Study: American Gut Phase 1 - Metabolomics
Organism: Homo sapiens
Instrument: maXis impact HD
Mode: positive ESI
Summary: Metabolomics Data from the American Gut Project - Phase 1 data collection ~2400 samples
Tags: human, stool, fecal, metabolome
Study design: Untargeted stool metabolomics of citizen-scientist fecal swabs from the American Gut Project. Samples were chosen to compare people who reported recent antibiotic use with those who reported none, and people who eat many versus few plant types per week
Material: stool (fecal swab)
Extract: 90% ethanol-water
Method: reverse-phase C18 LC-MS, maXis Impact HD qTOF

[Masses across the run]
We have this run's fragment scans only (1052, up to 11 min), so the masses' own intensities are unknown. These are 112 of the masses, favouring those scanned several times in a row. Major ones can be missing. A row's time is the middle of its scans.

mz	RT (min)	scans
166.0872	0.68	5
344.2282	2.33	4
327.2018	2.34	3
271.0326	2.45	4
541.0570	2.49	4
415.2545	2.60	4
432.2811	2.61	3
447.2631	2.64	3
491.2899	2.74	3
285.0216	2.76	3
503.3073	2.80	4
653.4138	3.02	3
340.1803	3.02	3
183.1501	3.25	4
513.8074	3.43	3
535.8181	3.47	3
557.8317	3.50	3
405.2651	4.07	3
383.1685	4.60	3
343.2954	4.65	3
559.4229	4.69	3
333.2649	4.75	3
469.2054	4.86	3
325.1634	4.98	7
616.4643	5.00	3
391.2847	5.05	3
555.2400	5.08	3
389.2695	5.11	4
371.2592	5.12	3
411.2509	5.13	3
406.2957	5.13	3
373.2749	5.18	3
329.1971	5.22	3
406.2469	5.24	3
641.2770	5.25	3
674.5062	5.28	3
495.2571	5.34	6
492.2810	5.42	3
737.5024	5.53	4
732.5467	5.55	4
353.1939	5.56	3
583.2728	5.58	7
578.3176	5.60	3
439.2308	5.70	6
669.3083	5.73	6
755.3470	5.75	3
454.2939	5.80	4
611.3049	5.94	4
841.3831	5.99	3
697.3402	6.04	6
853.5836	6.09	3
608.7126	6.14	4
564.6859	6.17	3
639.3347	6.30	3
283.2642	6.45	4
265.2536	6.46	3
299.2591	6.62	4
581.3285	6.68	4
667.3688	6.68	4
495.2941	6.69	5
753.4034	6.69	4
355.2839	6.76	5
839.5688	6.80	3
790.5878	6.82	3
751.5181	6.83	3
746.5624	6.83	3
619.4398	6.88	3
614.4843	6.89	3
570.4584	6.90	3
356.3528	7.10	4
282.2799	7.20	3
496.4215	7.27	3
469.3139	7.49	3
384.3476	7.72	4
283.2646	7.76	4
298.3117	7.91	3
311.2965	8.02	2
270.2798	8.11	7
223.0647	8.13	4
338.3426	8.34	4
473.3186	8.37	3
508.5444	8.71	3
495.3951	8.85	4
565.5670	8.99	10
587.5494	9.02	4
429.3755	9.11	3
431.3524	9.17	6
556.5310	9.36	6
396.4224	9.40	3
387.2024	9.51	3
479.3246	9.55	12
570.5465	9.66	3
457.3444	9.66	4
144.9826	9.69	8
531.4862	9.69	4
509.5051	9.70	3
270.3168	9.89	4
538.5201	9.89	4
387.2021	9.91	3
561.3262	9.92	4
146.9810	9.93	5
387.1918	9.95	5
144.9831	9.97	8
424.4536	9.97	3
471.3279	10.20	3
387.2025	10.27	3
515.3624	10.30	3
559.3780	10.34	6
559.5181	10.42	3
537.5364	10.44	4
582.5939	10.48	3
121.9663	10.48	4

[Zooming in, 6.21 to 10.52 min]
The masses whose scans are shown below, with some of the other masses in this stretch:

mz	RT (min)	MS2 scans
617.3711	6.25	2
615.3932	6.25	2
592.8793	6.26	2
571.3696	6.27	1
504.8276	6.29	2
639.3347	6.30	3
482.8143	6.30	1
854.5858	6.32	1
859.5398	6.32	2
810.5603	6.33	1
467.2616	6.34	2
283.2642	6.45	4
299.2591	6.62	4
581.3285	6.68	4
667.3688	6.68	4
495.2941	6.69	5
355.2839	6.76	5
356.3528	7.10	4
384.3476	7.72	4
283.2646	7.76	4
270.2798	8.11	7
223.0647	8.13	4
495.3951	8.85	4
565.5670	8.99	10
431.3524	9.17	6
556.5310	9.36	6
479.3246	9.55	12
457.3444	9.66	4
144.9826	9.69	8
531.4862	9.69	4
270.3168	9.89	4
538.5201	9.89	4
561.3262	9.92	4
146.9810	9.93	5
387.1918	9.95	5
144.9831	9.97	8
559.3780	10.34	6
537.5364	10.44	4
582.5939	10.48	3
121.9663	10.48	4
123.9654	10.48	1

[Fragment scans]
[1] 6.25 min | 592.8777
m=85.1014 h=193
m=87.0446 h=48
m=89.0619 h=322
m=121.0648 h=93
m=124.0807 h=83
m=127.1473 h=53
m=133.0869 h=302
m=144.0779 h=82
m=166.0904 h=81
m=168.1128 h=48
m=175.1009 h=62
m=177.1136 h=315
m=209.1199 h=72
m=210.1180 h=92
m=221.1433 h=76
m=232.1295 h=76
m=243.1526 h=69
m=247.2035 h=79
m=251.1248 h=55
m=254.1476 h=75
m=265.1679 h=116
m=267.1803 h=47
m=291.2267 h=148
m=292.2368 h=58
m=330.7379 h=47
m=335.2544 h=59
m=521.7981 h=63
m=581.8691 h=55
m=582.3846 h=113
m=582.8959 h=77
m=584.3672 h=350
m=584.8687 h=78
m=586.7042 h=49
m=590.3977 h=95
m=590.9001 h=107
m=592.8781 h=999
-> Fragments with one fitting formula: 127.1473 C9H19+, 121.0648 C8H9O+, 87.0446 C4H7O2+, 85.1014 C6H13+.

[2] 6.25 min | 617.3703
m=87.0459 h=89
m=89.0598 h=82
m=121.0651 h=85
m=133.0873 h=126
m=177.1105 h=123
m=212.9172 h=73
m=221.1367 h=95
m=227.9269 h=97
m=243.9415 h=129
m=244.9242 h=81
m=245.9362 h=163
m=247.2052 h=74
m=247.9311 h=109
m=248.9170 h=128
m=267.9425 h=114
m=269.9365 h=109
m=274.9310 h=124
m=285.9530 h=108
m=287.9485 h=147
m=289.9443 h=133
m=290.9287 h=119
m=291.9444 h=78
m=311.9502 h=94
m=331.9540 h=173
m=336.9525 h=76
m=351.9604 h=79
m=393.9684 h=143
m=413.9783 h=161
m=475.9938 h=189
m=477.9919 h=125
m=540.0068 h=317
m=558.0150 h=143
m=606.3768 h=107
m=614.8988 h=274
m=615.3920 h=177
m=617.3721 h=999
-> Fragments with one fitting formula: 121.0651 C8H9O+, 89.0598 C4H9O2+.

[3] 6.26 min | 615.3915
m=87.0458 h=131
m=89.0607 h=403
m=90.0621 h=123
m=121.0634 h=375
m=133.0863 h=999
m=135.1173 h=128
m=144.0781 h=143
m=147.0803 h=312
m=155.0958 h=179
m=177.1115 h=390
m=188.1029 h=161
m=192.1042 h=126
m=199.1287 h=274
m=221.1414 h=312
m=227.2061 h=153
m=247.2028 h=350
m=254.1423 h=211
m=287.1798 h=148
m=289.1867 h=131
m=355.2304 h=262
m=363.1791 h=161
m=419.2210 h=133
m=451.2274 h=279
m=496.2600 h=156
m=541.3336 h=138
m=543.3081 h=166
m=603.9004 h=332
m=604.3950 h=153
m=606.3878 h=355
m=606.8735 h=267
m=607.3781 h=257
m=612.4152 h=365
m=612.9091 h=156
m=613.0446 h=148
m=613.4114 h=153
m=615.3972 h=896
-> Best ion formula, uncertain: C29H59O13+. A better scan would help confirm this.

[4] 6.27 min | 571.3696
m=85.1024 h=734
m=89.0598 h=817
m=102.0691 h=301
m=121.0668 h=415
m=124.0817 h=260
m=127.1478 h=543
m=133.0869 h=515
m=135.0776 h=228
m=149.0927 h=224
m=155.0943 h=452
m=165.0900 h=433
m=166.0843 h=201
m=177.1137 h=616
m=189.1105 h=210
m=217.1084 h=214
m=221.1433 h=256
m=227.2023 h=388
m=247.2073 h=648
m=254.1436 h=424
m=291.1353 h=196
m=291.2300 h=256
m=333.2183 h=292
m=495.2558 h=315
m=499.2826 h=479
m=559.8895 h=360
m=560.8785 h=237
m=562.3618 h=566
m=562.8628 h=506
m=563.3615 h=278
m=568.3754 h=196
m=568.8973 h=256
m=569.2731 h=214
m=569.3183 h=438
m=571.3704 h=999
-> Ion formula C27H55O12+; adduct and structure open. A better scan would help confirm this.

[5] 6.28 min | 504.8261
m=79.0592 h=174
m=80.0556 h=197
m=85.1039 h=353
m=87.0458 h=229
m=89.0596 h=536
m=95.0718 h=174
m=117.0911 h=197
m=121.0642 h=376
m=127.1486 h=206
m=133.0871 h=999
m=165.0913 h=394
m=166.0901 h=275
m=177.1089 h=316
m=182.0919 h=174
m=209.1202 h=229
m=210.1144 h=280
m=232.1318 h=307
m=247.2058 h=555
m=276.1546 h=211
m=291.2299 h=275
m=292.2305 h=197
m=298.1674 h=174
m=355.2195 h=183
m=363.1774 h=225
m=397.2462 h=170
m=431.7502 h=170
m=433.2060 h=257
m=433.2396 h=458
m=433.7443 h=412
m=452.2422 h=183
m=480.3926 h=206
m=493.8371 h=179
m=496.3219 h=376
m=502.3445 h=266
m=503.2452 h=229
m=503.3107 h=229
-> Fragments with one fitting formula: 127.1486 C9H19+, 117.0911 C6H13O2+, 89.0596 C4H9O2+.

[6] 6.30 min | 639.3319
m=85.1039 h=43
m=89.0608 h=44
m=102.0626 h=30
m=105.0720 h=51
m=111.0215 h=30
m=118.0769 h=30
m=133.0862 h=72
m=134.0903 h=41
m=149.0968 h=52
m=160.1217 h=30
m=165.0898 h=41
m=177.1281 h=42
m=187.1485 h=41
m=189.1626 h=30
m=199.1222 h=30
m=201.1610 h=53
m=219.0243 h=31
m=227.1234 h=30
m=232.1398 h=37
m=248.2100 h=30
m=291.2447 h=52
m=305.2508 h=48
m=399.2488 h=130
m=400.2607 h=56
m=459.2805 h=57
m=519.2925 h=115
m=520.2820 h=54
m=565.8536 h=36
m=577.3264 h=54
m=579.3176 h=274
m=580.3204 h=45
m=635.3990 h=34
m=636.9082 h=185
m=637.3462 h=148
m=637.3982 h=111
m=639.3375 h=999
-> Best ion formula, uncertain: C31H52NaO12+. A better scan would help confirm this.

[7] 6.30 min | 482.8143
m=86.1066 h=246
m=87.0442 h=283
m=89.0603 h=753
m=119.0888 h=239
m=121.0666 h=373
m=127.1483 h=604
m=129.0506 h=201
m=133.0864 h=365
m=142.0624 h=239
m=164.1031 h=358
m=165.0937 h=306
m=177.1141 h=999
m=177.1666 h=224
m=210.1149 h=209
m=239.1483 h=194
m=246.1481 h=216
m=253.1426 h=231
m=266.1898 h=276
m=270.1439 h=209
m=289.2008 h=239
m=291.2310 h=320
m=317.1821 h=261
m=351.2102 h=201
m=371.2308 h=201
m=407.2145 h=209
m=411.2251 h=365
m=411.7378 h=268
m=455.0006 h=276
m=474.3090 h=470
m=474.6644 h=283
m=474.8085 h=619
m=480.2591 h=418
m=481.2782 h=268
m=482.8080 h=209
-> Fragments with one fitting formula: 133.0864 C6H13O3+, 127.1483 C9H19+, 89.0603 C4H9O2+, 87.0442 C4H7O2+.

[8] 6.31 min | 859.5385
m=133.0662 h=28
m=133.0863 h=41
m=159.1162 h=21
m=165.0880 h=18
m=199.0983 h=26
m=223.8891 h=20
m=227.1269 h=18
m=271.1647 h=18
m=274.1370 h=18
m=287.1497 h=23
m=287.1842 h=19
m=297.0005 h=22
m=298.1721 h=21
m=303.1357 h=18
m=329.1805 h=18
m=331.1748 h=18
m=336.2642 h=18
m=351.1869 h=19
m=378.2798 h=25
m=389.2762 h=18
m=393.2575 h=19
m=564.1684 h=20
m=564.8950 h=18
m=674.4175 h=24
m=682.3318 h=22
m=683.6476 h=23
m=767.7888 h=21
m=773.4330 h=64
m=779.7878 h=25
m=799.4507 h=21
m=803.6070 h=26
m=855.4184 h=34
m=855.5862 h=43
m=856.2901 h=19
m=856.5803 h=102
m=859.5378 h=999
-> Best ion formula, uncertain: C43H80NaO15+. A better scan would help confirm this.

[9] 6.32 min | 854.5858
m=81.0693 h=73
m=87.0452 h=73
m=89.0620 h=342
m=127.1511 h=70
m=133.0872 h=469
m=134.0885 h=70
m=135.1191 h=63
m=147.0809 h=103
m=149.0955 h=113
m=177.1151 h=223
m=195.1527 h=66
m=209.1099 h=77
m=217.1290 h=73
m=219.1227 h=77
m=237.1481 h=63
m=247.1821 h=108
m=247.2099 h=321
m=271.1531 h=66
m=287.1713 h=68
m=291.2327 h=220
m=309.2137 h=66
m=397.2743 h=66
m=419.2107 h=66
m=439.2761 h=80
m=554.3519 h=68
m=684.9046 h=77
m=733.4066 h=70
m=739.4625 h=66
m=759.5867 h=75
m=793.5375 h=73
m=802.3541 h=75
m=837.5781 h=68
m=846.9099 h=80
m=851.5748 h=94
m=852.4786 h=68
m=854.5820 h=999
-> Best ion formula, uncertain: C43H84NO15+. A better scan would help confirm this.

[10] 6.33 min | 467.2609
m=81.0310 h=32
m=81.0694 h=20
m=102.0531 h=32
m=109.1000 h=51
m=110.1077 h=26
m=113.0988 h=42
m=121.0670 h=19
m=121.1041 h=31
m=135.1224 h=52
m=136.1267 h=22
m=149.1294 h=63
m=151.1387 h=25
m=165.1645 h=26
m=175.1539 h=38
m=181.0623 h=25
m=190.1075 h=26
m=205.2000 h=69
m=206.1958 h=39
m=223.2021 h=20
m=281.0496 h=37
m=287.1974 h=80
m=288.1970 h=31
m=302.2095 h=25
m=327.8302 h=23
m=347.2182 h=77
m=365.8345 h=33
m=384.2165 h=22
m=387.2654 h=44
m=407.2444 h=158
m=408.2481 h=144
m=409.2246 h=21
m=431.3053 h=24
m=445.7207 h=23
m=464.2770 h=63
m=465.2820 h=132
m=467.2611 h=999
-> Best ion formula, uncertain: C23H40NaO8+.

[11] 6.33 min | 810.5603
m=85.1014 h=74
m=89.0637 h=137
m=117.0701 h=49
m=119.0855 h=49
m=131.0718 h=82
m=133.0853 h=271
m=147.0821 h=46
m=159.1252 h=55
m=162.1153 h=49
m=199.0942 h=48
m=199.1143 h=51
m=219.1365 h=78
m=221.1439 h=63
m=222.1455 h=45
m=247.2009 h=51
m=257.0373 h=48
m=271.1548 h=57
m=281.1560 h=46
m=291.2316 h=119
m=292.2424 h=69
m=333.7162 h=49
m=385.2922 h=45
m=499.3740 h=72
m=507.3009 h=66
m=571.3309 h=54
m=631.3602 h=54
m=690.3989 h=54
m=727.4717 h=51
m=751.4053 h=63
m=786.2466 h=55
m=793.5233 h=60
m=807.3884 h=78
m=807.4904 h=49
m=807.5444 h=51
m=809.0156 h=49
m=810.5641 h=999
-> Fragments with one fitting formula: 119.0855 C9H11+, 117.0701 C9H9+, 85.1014 C6H13+.

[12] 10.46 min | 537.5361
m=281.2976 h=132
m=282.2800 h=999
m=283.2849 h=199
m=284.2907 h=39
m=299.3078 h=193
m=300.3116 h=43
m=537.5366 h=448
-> Tentatively N-[2-(hexadecanoylamino)ethyl]hexadecanamide, CCCCCCCCCCCCCCCC(=O)NCCNC(=O)CCCCCCCCCCCCCCC or a related isomer (C34H68N2O2, [M+H]+). Estimated probability 0.68.
Peak assignments: m/z 537.5366 C34H69N2O2+ (precursor) | m/z 282.2800 C18H36NO+

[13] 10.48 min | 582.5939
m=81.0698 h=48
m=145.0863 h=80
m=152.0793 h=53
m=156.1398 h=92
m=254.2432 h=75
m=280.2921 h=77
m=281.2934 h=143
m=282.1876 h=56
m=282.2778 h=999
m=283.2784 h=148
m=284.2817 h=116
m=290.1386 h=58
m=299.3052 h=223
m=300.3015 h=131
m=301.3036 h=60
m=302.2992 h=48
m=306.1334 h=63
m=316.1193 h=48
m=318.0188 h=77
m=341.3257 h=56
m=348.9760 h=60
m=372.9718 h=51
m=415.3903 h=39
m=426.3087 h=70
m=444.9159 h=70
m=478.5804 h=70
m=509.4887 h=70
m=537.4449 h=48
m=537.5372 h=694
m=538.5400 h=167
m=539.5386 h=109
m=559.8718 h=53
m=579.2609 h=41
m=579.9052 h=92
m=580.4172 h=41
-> Tentatively N-[2-(hexadecanoylamino)ethyl]octadecanamide, CCCCCCCCCCCCCCCCCC(=O)NCCNC(=O)CCCCCCCCCCCCCCC or a related isomer (C36H72N2O2, [M+NH4]+). Estimated probability 0.69.
Peak assignments: m/z 537.5372 C34H69N2O2+ (loss of C2H7N) | m/z 299.3052 C18H39N2O+ | m/z 282.2778 C18H36NO+ | m/z 281.2934 C18H37N2+ | m/z 81.0698 C6H9+

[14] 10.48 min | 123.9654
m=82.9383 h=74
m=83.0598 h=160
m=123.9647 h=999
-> Likely inorganic or metal-containing ion. A better scan would help confirm this. Estimated probability 0.72.

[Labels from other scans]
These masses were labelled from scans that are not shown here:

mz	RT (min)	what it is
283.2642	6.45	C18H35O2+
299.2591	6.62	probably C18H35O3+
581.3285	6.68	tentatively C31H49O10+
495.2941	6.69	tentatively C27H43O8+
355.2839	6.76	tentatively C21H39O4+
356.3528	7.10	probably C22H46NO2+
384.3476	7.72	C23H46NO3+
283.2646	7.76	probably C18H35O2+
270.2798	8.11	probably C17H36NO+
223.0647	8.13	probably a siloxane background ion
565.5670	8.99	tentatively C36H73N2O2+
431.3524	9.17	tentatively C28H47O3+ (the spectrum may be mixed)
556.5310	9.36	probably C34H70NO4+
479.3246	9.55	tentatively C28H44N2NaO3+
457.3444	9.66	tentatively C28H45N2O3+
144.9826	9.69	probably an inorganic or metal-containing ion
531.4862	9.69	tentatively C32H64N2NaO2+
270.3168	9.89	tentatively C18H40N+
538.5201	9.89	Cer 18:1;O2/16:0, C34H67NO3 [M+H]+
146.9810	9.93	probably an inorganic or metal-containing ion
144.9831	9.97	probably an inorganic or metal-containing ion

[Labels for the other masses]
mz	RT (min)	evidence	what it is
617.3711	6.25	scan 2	not assigned
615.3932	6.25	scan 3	tentatively C29H59O13+
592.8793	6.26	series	probably an ethoxylated polymer, in a series with steps of C2H4O
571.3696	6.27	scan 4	probably C27H55O12+
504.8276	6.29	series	probably an ethoxylated polymer, in a series with steps of C2H4O
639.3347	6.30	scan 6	tentatively C31H52NaO12+
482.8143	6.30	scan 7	not assigned
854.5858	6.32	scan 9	tentatively C43H84NO15+, in a PEG-type series, so probably a contaminant
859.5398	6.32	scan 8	tentatively C43H80NaO15+
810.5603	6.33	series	probably an ethoxylated polymer, in a series with steps of C2H4O
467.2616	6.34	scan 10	tentatively C23H40NaO8+
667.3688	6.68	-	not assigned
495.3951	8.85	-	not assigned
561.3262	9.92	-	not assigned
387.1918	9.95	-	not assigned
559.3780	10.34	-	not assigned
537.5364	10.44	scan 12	tentatively N-[2-(hexadecanoylamino)ethyl]hexadecanamide or an isomer, C34H68N2O2 [M+H]+, usually a lab contaminant
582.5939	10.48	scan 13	tentatively N-[2-(hexadecanoylamino)ethyl]octadecanamide or an isomer, C36H72N2O2 [M+NH4]+, usually a lab contaminant
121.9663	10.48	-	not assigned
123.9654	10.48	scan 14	probably an inorganic or metal-containing ion